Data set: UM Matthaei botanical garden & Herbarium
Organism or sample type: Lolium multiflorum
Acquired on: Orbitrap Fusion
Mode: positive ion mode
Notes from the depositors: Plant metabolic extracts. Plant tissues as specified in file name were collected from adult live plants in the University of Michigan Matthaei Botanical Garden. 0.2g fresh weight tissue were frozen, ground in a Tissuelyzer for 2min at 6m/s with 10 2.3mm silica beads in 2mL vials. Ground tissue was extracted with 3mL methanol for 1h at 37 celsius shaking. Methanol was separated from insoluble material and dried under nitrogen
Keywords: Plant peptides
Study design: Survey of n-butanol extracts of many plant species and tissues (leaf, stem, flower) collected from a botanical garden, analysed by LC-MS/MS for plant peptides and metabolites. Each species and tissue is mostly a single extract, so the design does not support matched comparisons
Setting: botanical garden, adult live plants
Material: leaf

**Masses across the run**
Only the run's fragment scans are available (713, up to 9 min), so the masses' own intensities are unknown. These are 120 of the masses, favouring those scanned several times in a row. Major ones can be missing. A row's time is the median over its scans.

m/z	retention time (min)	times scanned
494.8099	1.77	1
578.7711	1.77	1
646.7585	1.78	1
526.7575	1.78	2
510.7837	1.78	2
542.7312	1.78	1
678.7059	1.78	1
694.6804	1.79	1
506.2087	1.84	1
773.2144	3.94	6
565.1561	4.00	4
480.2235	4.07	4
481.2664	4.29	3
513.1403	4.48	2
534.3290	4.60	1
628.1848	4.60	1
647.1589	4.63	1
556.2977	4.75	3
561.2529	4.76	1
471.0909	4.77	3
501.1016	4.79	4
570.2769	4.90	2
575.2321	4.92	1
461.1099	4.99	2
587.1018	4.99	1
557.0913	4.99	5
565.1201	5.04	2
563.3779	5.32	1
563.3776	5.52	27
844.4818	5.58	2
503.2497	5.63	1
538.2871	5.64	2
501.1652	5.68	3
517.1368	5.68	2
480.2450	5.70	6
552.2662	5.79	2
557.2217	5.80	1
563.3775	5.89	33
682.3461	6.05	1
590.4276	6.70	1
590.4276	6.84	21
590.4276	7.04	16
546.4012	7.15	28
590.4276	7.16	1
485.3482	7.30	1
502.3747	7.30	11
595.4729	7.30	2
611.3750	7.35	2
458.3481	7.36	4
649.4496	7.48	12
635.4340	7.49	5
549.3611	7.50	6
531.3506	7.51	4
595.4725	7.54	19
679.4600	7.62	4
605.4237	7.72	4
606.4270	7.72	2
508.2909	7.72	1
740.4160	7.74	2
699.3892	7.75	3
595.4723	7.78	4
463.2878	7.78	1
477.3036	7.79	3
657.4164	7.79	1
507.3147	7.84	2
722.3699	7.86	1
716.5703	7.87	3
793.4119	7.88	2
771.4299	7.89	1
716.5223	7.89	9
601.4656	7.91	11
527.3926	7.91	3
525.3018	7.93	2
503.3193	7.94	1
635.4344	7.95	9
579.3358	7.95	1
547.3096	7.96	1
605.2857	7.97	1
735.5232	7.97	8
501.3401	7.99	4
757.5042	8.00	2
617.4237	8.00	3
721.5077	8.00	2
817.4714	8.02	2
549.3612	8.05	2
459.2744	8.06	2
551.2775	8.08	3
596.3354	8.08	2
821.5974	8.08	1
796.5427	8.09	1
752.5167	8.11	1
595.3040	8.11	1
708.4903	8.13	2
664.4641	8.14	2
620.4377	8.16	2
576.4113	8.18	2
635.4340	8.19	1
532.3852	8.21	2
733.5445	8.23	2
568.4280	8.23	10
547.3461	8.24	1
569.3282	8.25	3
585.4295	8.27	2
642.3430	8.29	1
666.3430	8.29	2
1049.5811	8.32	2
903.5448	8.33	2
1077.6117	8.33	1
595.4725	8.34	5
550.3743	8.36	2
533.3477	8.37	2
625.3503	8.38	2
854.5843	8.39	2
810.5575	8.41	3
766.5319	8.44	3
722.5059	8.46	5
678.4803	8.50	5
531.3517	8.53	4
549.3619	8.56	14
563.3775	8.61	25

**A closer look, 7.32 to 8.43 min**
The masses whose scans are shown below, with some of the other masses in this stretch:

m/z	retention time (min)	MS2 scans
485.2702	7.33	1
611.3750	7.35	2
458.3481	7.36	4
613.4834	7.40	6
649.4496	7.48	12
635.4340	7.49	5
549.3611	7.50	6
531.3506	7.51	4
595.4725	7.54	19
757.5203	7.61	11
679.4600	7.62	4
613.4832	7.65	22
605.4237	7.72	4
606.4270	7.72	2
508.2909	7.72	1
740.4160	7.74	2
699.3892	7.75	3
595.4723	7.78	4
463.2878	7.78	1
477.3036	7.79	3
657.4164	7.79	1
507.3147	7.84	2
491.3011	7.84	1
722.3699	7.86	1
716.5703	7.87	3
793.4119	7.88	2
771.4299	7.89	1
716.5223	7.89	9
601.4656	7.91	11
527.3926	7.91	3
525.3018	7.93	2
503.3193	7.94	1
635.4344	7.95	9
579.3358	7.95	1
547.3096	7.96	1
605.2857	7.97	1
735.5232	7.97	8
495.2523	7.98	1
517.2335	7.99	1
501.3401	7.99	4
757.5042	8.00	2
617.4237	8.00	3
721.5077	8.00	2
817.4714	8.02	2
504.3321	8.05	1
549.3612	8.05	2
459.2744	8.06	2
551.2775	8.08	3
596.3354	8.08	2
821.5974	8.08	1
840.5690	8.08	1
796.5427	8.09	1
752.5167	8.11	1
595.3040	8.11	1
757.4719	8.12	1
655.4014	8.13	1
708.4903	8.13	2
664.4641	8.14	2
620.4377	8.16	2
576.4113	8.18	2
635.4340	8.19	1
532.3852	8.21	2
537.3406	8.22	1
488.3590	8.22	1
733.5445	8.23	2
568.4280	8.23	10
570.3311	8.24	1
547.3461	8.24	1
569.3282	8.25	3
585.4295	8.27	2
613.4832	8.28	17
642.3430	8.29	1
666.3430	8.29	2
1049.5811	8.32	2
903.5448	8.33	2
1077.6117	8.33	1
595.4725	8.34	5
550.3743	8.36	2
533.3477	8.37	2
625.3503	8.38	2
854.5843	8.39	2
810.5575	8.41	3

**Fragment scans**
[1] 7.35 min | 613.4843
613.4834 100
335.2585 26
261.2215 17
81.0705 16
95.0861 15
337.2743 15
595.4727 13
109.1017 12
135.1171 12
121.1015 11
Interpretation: Likely formula C39H64O5 ([M+H]+, ion C39H65O5+). (p = 0.98). Likely class: Glycerolipids.
Annotated peaks:
81.0705 = C6H9+
95.0861 = C7H11+
109.1017 = C8H13+
121.1015 = C9H13+
135.1171 = C10H15+
261.2215 = C18H29O+
335.2585 = C21H35O3+
337.2743 = C21H37O3+
595.4727 = C39H63O4+ loss of H2O
613.4834 = C39H65O5+ (precursor)

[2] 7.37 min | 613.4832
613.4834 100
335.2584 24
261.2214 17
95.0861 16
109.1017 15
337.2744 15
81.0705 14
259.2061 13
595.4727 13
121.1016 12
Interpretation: Likely formula C39H64O5 ([M+H]+, ion C39H65O5+). (p = 0.98). Likely class: Glycerolipids.
Annotated peaks:
81.0705 = C6H9+
95.0861 = C7H11+
109.1017 = C8H13+
121.1016 = C9H13+
259.2061 = C18H27O+
261.2214 = C18H29O+
335.2584 = C21H35O3+
337.2744 = C21H37O3+
595.4727 = C39H63O4+ loss of H2O
613.4834 = C39H65O5+ (precursor)

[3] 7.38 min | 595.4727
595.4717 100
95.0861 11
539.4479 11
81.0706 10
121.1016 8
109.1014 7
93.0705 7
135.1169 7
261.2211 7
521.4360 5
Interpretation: The ion is C39H63O4+. (p = 0.99). Likely class: Glycerolipids.
Annotated peaks:
81.0706 = C6H9+
93.0705 = C7H9+
95.0861 = C7H11+
109.1014 = C8H13+
121.1016 = C9H13+
135.1169 = C10H15+
261.2211 = C18H29O+
521.4360 = C36H57O2+ loss of C3H6O2
539.4479 = C36H59O3+ loss of C3H4O
595.4717 = C39H63O4+ (precursor)

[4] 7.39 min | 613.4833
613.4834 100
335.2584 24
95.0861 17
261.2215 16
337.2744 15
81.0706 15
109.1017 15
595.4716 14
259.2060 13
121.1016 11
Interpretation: Likely formula C39H64O5 ([M+H]+, ion C39H65O5+). (p = 0.98). Likely class: Glycerolipids.
Annotated peaks:
81.0706 = C6H9+
95.0861 = C7H11+
109.1017 = C8H13+
121.1016 = C9H13+
259.2060 = C18H27O+
261.2215 = C18H29O+
335.2584 = C21H35O3+
337.2744 = C21H37O3+
595.4716 = C39H63O4+ loss of H2O
613.4834 = C39H65O5+ (precursor)

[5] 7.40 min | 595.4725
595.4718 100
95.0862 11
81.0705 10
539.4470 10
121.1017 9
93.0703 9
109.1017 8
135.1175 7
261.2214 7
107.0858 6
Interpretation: The ion is C39H63O4+. (p = 1.00). Likely class: Glycerolipids.
Annotated peaks:
81.0705 = C6H9+
93.0703 = C7H9+
95.0862 = C7H11+
107.0858 = C8H11+
109.1017 = C8H13+
121.1017 = C9H13+
135.1175 = C10H15+
261.2214 = C18H29O+
539.4470 = C36H59O3+ loss of C3H4O
595.4718 = C39H63O4+ (precursor)

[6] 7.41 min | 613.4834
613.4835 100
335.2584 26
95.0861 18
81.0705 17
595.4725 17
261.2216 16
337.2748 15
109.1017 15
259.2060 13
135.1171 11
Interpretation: Likely formula C39H64O5 ([M+H]+, ion C39H65O5+). (p = 0.98). Likely class: Glycerolipids.
Annotated peaks:
81.0705 = C6H9+
95.0861 = C7H11+
109.1017 = C8H13+
135.1171 = C10H15+
259.2060 = C18H27O+
261.2216 = C18H29O+
335.2584 = C21H35O3+
337.2748 = C21H37O3+
595.4725 = C39H63O4+ loss of H2O
613.4835 = C39H65O5+ (precursor)

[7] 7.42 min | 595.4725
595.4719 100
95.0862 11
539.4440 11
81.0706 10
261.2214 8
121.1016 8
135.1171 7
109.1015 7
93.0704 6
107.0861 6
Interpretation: The ion is C39H63O4+. (p = 0.99). Likely class: Glycerolipids.
Annotated peaks:
81.0706 = C6H9+
93.0704 = C7H9+
95.0862 = C7H11+
107.0861 = C8H11+
109.1015 = C8H13+
121.1016 = C9H13+
135.1171 = C10H15+
261.2214 = C18H29O+
539.4440 = C36H59O3+ loss of C3H4O
595.4719 = C39H63O4+ (precursor)

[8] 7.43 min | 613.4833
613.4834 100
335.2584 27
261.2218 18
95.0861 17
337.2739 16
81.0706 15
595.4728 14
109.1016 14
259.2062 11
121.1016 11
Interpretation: Likely formula C39H64O5 ([M+H]+, ion C39H65O5+). (p = 0.98). Likely class: Glycerolipids.
Annotated peaks:
81.0706 = C6H9+
95.0861 = C7H11+
109.1016 = C8H13+
121.1016 = C9H13+
259.2062 = C18H27O+
261.2218 = C18H29O+
335.2584 = C21H35O3+
337.2739 = C21H37O3+
595.4728 = C39H63O4+ loss of H2O
613.4834 = C39H65O5+ (precursor)

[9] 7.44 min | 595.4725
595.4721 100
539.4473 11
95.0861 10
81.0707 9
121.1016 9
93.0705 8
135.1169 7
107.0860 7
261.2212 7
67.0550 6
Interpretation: The ion is C39H63O4+. (p = 1.00). Likely class: Glycerolipids.
Annotated peaks:
67.0550 = C5H7+
81.0707 = C6H9+
93.0705 = C7H9+
95.0861 = C7H11+
107.0860 = C8H11+
121.1016 = C9H13+
135.1169 = C10H15+
261.2212 = C18H29O+
539.4473 = C36H59O3+ loss of C3H4O
595.4721 = C39H63O4+ (precursor)

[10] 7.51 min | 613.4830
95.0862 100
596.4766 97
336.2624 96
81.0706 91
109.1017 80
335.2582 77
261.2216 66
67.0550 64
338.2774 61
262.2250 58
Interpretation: Likely formula C39H64O5 ([M+H]+, ion C39H65O5+). (p = 0.97). Likely class: Glycerolipids.
Annotated peaks:
67.0550 = C5H7+
81.0706 = C6H9+
95.0862 = C7H11+
109.1017 = C8H13+
261.2216 = C18H29O+
335.2582 = C21H35O3+

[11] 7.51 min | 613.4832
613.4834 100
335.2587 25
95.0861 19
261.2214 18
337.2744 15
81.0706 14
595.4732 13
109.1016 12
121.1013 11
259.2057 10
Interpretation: Likely formula C39H64O5 ([M+H]+, ion C39H65O5+). (p = 0.98). Likely class: Glycerolipids.
Annotated peaks:
81.0706 = C6H9+
95.0861 = C7H11+
109.1016 = C8H13+
121.1013 = C9H13+
259.2057 = C18H27O+
261.2214 = C18H29O+
335.2587 = C21H35O3+
337.2744 = C21H37O3+
595.4732 = C39H63O4+ loss of H2O
613.4834 = C39H65O5+ (precursor)

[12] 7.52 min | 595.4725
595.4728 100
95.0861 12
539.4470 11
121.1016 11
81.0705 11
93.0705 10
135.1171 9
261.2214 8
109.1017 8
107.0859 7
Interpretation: The ion is C39H63O4+. (p = 1.00). Likely class: Glycerolipids.
Annotated peaks:
81.0705 = C6H9+
93.0705 = C7H9+
95.0861 = C7H11+
107.0859 = C8H11+
109.1017 = C8H13+
121.1016 = C9H13+
135.1171 = C10H15+
261.2214 = C18H29O+
539.4470 = C36H59O3+ loss of C3H4O
595.4728 = C39H63O4+ (precursor)

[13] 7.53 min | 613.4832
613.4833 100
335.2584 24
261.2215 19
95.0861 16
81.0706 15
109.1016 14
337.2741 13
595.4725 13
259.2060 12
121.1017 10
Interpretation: Likely formula C39H64O5 ([M+H]+, ion C39H65O5+). (p = 0.98). Likely class: Glycerolipids.
Annotated peaks:
81.0706 = C6H9+
95.0861 = C7H11+
109.1016 = C8H13+
121.1017 = C9H13+
259.2060 = C18H27O+
261.2215 = C18H29O+
335.2584 = C21H35O3+
337.2741 = C21H37O3+
595.4725 = C39H63O4+ loss of H2O
613.4833 = C39H65O5+ (precursor)

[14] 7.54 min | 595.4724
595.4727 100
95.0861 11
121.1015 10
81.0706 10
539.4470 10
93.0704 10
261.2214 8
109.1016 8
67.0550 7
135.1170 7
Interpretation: The ion is C39H63O4+. (p = 1.00). Likely class: Glycerolipids.
Annotated peaks:
67.0550 = C5H7+
81.0706 = C6H9+
93.0704 = C7H9+
95.0861 = C7H11+
109.1016 = C8H13+
121.1015 = C9H13+
135.1170 = C10H15+
261.2214 = C18H29O+
539.4470 = C36H59O3+ loss of C3H4O
595.4727 = C39H63O4+ (precursor)

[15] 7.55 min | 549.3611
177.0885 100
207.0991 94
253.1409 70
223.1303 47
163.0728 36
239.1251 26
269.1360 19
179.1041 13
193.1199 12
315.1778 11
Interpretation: Candidate ion formulas, none certain: C26H54NaO10+ 0.13.

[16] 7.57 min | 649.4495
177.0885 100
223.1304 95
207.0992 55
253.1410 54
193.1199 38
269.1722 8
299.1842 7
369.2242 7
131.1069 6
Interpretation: Best ion formula, uncertain: C32H66NaO11+. Another ion of the same compound would help confirm this. (p = 0.62).
Annotated peaks:
131.1069 = C7H15O2+
269.1722 = C13H26NaO4+

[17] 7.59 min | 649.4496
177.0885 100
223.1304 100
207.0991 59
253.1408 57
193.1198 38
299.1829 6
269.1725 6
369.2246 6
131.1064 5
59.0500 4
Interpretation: Best ion formula, uncertain: C32H66NaO11+. Another ion of the same compound would help confirm this. (p = 0.66).
Annotated peaks:
59.0500 = C3H7O+
131.1064 = C7H15O2+
269.1725 = C13H26NaO4+
299.1829 = C14H28NaO5+

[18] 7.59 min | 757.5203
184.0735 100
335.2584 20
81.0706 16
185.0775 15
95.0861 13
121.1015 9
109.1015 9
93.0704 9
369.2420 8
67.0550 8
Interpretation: Small ions: 121.1015 C9H13+, 109.1015 C8H13+, 95.0861 C7H11+, 93.0704 C7H9+, 81.0706 C6H9+, 67.0550 C5H7+.

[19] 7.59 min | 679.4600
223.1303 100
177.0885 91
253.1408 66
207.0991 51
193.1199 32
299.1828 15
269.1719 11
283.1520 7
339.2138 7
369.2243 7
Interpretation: [M+Na]+ of C33H68O12, probably PPG (11), CC(O)COC(C)COC(C)COC(C)COC(C)COC(C)COC(C)COC(C)COC(C)COC(C)COC(C)CO. Another ion of the same compound would help confirm this. (p = 0.71).
Annotated peaks:
269.1719 = C13H26NaO4+
299.1828 = C14H28NaO5+

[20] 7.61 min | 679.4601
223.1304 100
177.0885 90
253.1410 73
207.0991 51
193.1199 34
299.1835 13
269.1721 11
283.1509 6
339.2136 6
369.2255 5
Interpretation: [M+Na]+ of C33H68O12, probably PPG (11), CC(O)COC(C)COC(C)COC(C)COC(C)COC(C)COC(C)COC(C)COC(C)COC(C)COC(C)CO. Another ion of the same compound would help confirm this. (p = 0.75).
Annotated peaks:
269.1721 = C13H26NaO4+
299.1835 = C14H28NaO5+

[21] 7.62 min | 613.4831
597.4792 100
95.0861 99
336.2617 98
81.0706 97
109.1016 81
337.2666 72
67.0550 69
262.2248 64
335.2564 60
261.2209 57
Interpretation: The ion is C39H65O5+. (p = 0.93).
Annotated peaks:
67.0550 = C5H7+
81.0706 = C6H9+
95.0861 = C7H11+
109.1016 = C8H13+
261.2209 = C18H29O+

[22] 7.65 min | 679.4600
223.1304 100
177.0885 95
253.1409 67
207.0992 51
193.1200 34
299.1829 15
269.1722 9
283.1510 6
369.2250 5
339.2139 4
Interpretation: [M+Na]+ of C33H68O12; best candidate, uncertain: PPG (11), CC(O)COC(C)COC(C)COC(C)COC(C)COC(C)COC(C)COC(C)COC(C)COC(C)COC(C)CO. Another ion of the same compound would help confirm this. (p = 0.68).
Annotated peaks:
269.1722 = C13H26NaO4+
299.1829 = C14H28NaO5+

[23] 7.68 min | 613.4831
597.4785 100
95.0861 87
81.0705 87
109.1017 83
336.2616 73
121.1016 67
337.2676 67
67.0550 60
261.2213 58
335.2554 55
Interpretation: The ion is C39H65O5+. (p = 0.93).
Annotated peaks:
67.0550 = C5H7+
81.0705 = C6H9+
95.0861 = C7H11+
109.1017 = C8H13+
121.1016 = C9H13+
261.2213 = C18H29O+

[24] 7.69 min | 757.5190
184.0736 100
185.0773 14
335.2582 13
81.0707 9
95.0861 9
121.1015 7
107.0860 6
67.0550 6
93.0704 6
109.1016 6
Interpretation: Small ions: 121.1015 C9H13+, 109.1016 C8H13+, 107.0860 C8H11+, 95.0861 C7H11+, 93.0704 C7H9+, 81.0707 C6H9+, 67.0550 C5H7+.

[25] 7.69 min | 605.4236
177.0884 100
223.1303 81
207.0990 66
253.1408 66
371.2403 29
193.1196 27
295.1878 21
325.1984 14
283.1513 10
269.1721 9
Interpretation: Likely Polidocanol, CCCCCCCCCCCCOCCOCCOCCOCCOCCOCCOCCOCCOCCO or a close isomer (C30H62O10, [M+Na]+). Another ion of the same compound would help confirm this. (p = 0.70).
Annotated peaks:
269.1721 = C13H26NaO4+
371.2403 = C18H36NaO6+

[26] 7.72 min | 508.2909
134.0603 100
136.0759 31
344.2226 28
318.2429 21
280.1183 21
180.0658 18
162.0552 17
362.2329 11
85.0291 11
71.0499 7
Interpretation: Likely formula C27H41NO8 ([M+H]+, ion C27H42NO8+). (p = 0.93).
Possible structures for C27H41NO8 [M+H]+ (probability):
CCCCCCCCCCCC(=O)NC(=Cc1ccc(OC2OC(C)C(O)C(O)C2O)cc1)C(=O)O (in silico), p=0.19
not listed, p=0.81
Annotated peaks:
71.0499 = C4H7O+
85.0291 = C4H5O2+
134.0603 = C8H8NO+
136.0759 = C8H10NO+
162.0552 = C9H8NO2+
180.0658 = C9H10NO3+
280.1183 = C14H18NO5+
318.2429 = C20H32NO2+
344.2226 = C21H30NO3+
362.2329 = C21H32NO4+

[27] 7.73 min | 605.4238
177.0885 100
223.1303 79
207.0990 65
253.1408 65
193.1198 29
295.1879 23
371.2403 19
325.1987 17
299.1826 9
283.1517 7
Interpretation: Tentatively Polidocanol, CCCCCCCCCCCCOCCOCCOCCOCCOCCOCCOCCOCCOCCO or a related isomer (C30H62O10, [M+Na]+). Another ion of the same compound would help confirm this. (p = 0.57).
Annotated peaks:
299.1826 = C14H28NaO5+
371.2403 = C18H36NaO6+

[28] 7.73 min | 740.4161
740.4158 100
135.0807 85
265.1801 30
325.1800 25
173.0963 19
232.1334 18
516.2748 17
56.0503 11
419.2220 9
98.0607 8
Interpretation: Best ion formula, uncertain: C45H58NO8+. (p = 0.59).
Annotated peaks:
56.0503 = C3H6N+
98.0607 = C5H8NO+
135.0807 = C9H11O+
173.0963 = C12H13O+
232.1334 = C14H18NO2+
265.1801 = C16H25O3+
325.1800 = C21H25O3+
419.2220 = C27H31O4+
516.2748 = C32H38NO5+
740.4158 = C45H58NO8+ (precursor)

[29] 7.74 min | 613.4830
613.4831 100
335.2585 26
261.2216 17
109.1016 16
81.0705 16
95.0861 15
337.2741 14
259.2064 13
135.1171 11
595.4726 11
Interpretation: Likely formula C39H64O5 ([M+H]+, ion C39H65O5+). (p = 0.98). Likely class: Glycerolipids.
Annotated peaks:
81.0705 = C6H9+
95.0861 = C7H11+
109.1016 = C8H13+
135.1171 = C10H15+
259.2064 = C18H27O+
261.2216 = C18H29O+
335.2585 = C21H35O3+
337.2741 = C21H37O3+
595.4726 = C39H63O4+ loss of H2O
613.4831 = C39H65O5+ (precursor)

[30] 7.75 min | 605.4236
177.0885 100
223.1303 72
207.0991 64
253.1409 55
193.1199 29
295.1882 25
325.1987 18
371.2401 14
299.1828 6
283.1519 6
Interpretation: Likely Polidocanol, CCCCCCCCCCCCOCCOCCOCCOCCOCCOCCOCCOCCOCCO or a close isomer (C30H62O10, [M+Na]+). Another ion of the same compound would help confirm this. (p = 0.76).
Annotated peaks:
299.1828 = C14H28NaO5+
371.2401 = C18H36NaO6+

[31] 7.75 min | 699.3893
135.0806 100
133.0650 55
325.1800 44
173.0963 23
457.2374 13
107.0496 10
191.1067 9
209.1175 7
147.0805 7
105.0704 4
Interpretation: Tentatively CCCCOCC(O)COc1ccc(C(C)(C)c2ccc(OCC(O)COc3ccc(C(C)(C)c4ccc(OCC5CO5)cc4)cc3)cc2)cc1 or a related isomer (C43H54O8, [M+H]+). (p = 0.52). Likely class: Benzene and substituted derivatives.
Possible structures for C43H54O8 [M+H]+ (probability):
CCCCOCC(O)COc1ccc(C(C)(C)c2ccc(OCC(O)COc3ccc(C(C)(C)c4ccc(OCC5CO5)cc4)cc3)cc2)cc1, p=0.40
CC(C)COCC(O)COc1ccc(C(C)(C)c2ccc(OCC(O)COc3ccc(C(C)(C)c4ccc(OCC5CO5)cc4)cc3)cc2)cc1, p=0.12
not listed, p=0.48
Annotated peaks:
105.0704 = C8H9+
107.0496 = C7H7O+
133.0650 = C9H9O+
135.0806 = C9H11O+
147.0805 = C10H11O+
173.0963 = C12H13O+
191.1067 = C12H15O2+
209.1175 = C12H17O3+
325.1800 = C21H25O3+
457.2374 = C30H33O4+

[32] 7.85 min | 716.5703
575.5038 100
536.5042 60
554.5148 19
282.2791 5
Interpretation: The ion is C40H78NO9+. (p = 0.99). Likely class: Sphingolipids.
Annotated peaks:
282.2791 = C18H36NO+
536.5042 = C34H66NO3+
554.5148 = C34H68NO4+
575.5038 = C37H67O4+

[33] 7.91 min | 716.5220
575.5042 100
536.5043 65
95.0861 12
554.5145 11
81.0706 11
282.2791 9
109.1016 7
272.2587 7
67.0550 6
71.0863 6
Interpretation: PE 34:2, C39H74NO8P, [M+H]+; phosphatidylethanolamine by its class-specific fragments.
Annotated peaks:
67.0550 = C5H7+
71.0863 = C5H11+
81.0706 = C6H9+
95.0861 = C7H11+
109.1016 = C8H13+
272.2587 = C16H34NO2+
282.2791 = C18H36NO+
536.5043 = C34H66NO3+
554.5145 = C34H68NO4+
575.5042 = C37H67O4+

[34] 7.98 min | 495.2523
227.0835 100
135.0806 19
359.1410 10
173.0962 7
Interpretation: Likely formula C27H39ClO6 ([M+H]+, ion C27H40ClO6+). (p = 0.96). Likely class: Benzene and substituted derivatives.
Possible structures for C27H39ClO6 [M+H]+ (probability):
CCCCOCCOCC(O)COc1ccc(C(C)(C)c2ccc(OCC(O)CCl)cc2)cc1 (in silico), p=0.22
not listed, p=0.78
Annotated peaks:
135.0806 = C9H11O+
173.0962 = C12H13O+
227.0835 = C12H16ClO2+

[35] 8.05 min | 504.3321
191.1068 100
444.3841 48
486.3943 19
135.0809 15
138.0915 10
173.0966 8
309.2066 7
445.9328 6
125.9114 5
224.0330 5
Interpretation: Likely formula C29H42O6 ([M+NH4]+, ion C29H46NO6+). (p = 0.93). Likely class: Benzene and substituted derivatives.
Annotated peaks:
135.0809 = C9H11O+
173.0966 = C12H13O+
191.1068 = C12H15O2+
309.2066 = C18H29O4+

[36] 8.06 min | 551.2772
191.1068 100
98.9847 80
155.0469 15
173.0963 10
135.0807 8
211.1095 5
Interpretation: Likely formula C29H43O8P ([M+H]+, ion C29H44O8P+). (p = 0.91).
Possible structures for C29H43O8P [M+H]+ (probability):
CCCCOP(=O)(OCCCC)OCC(O)COc1ccc(C(C)(C)c2ccc(OCC3CO3)cc2)cc1 (in silico), p=0.20
not listed, p=0.80
Annotated peaks:
98.9847 = H4O4P+
135.0807 = C9H11O+
155.0469 = C4H12O4P+
173.0963 = C12H13O+
191.1068 = C12H15O2+
211.1095 = C8H20O4P+

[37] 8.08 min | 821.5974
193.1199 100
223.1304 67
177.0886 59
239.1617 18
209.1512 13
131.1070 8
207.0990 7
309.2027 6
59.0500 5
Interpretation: Small ions: 131.1070 C7H15O2+, 59.0500 C3H7O+.

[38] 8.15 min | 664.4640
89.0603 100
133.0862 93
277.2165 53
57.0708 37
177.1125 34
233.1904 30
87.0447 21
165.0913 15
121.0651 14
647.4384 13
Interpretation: Level 3: related to the [M+NH4]+ ion of Nonoxynol-9, CCCCCCCCCc1ccc(OCCOCCOCCOCCOCCOCCOCCOCCOCCO)cc1, with +CH2O (+30.0106 Da). Formula C34H62O11, [M+NH4]+. The scaffold is a hypothesis.
Annotated peaks:
57.0708 = C4H9+
87.0447 = C4H7O2+
89.0603 = C4H9O2+
121.0651 = C8H9O+
133.0862 = C6H13O3+
165.0913 = C10H13O2+
177.1125 = C8H17O4+
277.2165 = C18H29O2+
647.4384 = C34H63O11+ loss of NH3

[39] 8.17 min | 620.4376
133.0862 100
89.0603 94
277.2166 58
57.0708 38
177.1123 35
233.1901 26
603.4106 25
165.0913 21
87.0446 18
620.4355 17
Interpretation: Level 3: related to the [M+NH4]+ ion of Nonoxynol-9, CCCCCCCCCc1ccc(OCCOCCOCCOCCOCCOCCOCCOCCOCCO)cc1, with -CH2 (-14.0157 Da). That gives C32H58O10 ([M+NH4]+). Most simply one CH2 fewer (demethylated form or lower homolog), position undetermined. Treat the relationship as a lead only.
Annotated peaks:
57.0708 = C4H9+
87.0446 = C4H7O2+
89.0603 = C4H9O2+
133.0862 = C6H13O3+
165.0913 = C10H13O2+
177.1123 = C8H17O4+
233.1901 = C16H25O+
277.2166 = C18H29O2+
603.4106 = C32H59O10+ loss of NH3
620.4355 = C32H62NO10+ (precursor)

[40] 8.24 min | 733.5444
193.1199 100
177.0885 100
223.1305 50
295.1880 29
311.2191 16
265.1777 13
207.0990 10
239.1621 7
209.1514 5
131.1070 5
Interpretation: Candidate ion formulas, none certain: C38H78NaO11+ 0.17.

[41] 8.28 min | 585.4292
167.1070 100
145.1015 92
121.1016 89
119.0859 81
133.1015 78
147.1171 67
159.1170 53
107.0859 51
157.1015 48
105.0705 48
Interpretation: [M+H]+ of C40H56O3; best candidate, uncertain: Antheraxanthin, CC(C=CC=C(C)C=CC1=C(C)CC(O)CC1(C)C)=CC=CC=C(C)C=CC=C(C)C=CC12OC1(C)CC(O)CC2(C)C. (p = 0.52). Likely class: Prenol lipids.
Possible structures for C40H56O3 [M+H]+ (probability):
Antheraxanthin, CC(C=CC=C(C)C=CC1=C(C)CC(O)CC1(C)C)=CC=CC=C(C)C=CC=C(C)C=CC12OC1(C)CC(O)CC2(C)C, p=0.52
Flavoxanthin, CC(C=CC=C(C)C=CC1C(C)=CC(O)CC1(C)C)=CC=CC=C(C)C=CC=C(C)C1C=C2C(C)(C)CC(O)CC2(C)O1, p=0.14
CC(C=CC=C(C)C=CC1C(C)=CC(O)CC1(C)C)=CC=CC=C(C)C=CC=C(C)C=CC1(O)C(C)=CC(O)CC1(C)C, p=0.07
not listed, p=0.27
Annotated peaks:
105.0705 = C8H9+
107.0859 = C8H11+
119.0859 = C9H11+
121.1016 = C9H13+
133.1015 = C10H13+
145.1015 = C11H13+
147.1171 = C11H15+
157.1015 = C12H13+
159.1170 = C12H15+
167.1070 = C10H15O2+

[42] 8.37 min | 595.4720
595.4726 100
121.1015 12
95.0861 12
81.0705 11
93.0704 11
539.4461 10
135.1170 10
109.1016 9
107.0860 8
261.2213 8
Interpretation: The ion is C39H63O4+. (p = 1.00). Likely class: Glycerolipids.
Annotated peaks:
81.0705 = C6H9+
93.0704 = C7H9+
95.0861 = C7H11+
107.0860 = C8H11+
109.1016 = C8H13+
121.1015 = C9H13+
135.1170 = C10H15+
261.2213 = C18H29O+
539.4461 = C36H59O3+ loss of C3H4O
595.4726 = C39H63O4+ (precursor)

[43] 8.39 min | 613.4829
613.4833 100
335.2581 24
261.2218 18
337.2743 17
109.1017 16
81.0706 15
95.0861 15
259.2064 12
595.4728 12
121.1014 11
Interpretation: The ion is C39H65O5+. (p = 1.00). Likely class: Glycerolipids.
Annotated peaks:
81.0706 = C6H9+
95.0861 = C7H11+
109.1017 = C8H13+
121.1014 = C9H13+
259.2064 = C18H27O+
261.2218 = C18H29O+
335.2581 = C21H35O3+
337.2743 = C21H37O3+
595.4728 = C39H63O4+ loss of H2O
613.4833 = C39H65O5+ (precursor)

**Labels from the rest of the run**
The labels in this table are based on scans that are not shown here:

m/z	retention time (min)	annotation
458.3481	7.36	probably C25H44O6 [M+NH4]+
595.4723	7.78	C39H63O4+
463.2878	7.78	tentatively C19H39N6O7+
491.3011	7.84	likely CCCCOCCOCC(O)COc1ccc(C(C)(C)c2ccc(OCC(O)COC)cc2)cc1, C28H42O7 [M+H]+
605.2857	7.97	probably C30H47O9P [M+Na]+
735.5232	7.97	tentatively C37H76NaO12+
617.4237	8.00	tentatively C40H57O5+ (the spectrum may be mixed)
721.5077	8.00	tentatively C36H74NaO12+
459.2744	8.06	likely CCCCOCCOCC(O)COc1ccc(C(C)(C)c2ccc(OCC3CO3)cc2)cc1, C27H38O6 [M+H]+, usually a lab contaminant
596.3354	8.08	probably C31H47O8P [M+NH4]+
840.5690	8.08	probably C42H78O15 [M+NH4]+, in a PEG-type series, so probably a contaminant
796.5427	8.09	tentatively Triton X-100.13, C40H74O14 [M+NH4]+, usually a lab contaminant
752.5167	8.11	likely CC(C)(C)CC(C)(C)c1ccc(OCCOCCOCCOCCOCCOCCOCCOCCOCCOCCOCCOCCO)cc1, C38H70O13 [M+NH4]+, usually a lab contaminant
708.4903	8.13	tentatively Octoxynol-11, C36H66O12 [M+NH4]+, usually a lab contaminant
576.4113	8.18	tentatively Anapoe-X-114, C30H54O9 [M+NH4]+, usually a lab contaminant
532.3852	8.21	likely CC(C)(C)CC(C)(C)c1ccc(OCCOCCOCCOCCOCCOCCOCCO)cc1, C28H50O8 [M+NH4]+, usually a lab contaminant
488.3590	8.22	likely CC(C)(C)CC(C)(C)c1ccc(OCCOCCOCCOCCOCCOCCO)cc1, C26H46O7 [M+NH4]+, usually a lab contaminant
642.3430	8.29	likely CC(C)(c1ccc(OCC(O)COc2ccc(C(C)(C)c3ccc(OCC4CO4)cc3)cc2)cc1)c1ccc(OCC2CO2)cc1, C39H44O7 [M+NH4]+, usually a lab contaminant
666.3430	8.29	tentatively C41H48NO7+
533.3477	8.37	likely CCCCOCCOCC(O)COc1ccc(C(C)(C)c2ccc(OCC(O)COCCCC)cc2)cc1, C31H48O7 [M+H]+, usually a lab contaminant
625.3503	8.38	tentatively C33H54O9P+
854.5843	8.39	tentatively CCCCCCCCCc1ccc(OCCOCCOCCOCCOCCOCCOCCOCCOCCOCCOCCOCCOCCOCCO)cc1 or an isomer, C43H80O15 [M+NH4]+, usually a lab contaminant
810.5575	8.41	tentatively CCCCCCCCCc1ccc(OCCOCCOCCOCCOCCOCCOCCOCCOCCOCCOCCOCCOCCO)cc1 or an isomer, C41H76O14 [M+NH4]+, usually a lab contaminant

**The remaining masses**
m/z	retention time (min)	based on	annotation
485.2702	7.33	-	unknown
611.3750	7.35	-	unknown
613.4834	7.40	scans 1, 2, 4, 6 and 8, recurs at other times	probably C39H64O5 [M+H]+ (perhaps background, or a peak's tail)
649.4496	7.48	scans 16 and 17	tentatively C32H66NaO11+
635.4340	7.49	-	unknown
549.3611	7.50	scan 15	unknown
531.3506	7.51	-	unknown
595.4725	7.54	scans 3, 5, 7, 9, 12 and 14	C39H63O4+
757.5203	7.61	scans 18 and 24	unknown
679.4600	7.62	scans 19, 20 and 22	likely PPG (11), C33H68O12 [M+Na]+, usually a lab contaminant
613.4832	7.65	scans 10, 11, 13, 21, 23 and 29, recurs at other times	probably C39H64O5 [M+H]+ (perhaps background, or a peak's tail)
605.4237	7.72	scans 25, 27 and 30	likely Polidocanol or an isomer, C30H62O10 [M+Na]+, usually a lab contaminant
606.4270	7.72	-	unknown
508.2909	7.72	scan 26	probably C27H41NO8 [M+H]+
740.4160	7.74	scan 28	tentatively C45H58NO8+
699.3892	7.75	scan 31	tentatively CCCCOCC(O)COc1ccc(C(C)(C)c2ccc(OCC(O)COc3ccc(C(C)(C)c4ccc(OCC5CO5)cc4)cc3)cc2)cc1 or an isomer, C43H54O8 [M+H]+
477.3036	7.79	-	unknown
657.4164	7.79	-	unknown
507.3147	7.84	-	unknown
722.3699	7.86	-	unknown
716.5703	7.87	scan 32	C40H78NO9+
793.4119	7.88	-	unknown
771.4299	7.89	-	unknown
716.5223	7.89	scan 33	PE 34:2, C39H74NO8P [M+H]+
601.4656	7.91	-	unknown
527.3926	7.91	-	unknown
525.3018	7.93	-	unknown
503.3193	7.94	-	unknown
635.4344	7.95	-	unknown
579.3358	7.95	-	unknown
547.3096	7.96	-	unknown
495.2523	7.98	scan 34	probably C27H39ClO6 [M+H]+
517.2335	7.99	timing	probably [M+Na]+ of the molecule that gives 495.2523 (C27H39ClO6)
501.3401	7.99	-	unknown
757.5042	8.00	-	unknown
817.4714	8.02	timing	probably [M+K]+ of the molecule that gives 796.5427 (tentatively Triton X-100.13), usually a lab contaminant
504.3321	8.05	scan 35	probably C29H42O6 [M+NH4]+
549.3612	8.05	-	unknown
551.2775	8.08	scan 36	probably C29H43O8P [M+H]+
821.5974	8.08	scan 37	unknown
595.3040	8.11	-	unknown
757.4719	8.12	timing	probably [M+Na]+ of the molecule that gives 752.5167 (C38H70O13), usually a lab contaminant
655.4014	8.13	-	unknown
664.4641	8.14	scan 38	probably C34H62O11 [M+NH4]+, in a PEG-type series, so probably a contaminant
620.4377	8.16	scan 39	probably C32H58O10 [M+NH4]+, in a PEG-type series, so probably a contaminant
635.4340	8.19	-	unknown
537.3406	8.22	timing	probably [M+Na]+ of the molecule that gives 532.3852 (C28H50O8), usually a lab contaminant
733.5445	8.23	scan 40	unknown
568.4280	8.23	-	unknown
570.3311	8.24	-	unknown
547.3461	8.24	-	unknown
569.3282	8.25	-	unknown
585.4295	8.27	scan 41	tentatively Antheraxanthin, C40H56O3 [M+H]+
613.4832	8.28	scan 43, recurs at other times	C39H65O5+ (perhaps background, or a peak's tail)
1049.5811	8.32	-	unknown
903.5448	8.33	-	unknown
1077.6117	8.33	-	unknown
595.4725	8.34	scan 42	C39H63O4+
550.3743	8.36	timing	probably [M+NH4]+ of the molecule that gives 533.3477 (C31H48O7), usually a lab contaminant

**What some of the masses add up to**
- At 7.98 min, 2 masses probably come from one molecule, C27H39ClO6: 495.2523 [M+H]+ and 517.2335 [M+Na]+.
- At 8.09 min, 2 masses probably come from one molecule, tentatively Triton X-100.13 (C40H74O14), usually a lab contaminant: 796.5427 [M+NH4]+ and 817.4714 [M+K]+.
- At 8.11 min, 2 masses probably come from one molecule, likely CC(C)(C)CC(C)(C)c1ccc(OCCOCCOCCOCCOCCOCCOCCOCCOCCOCCOCCOCCO)cc1 (C38H70O13), usually a lab contaminant: 752.5167 [M+NH4]+ and 757.4719 [M+Na]+.
- At 8.21 min, 2 masses probably come from one molecule, likely CC(C)(C)CC(C)(C)c1ccc(OCCOCCOCCOCCOCCOCCOCCO)cc1 (C28H50O8), usually a lab contaminant: 532.3852 [M+NH4]+ and 537.3406 [M+Na]+.
- At 8.37 min, 2 masses probably come from one molecule, likely CCCCOCCOCC(O)COc1ccc(C(C)(C)c2ccc(OCC(O)COCCCC)cc2)cc1 (C31H48O7), usually a lab contaminant: 533.3477 [M+H]+ and 550.3743 [M+NH4]+.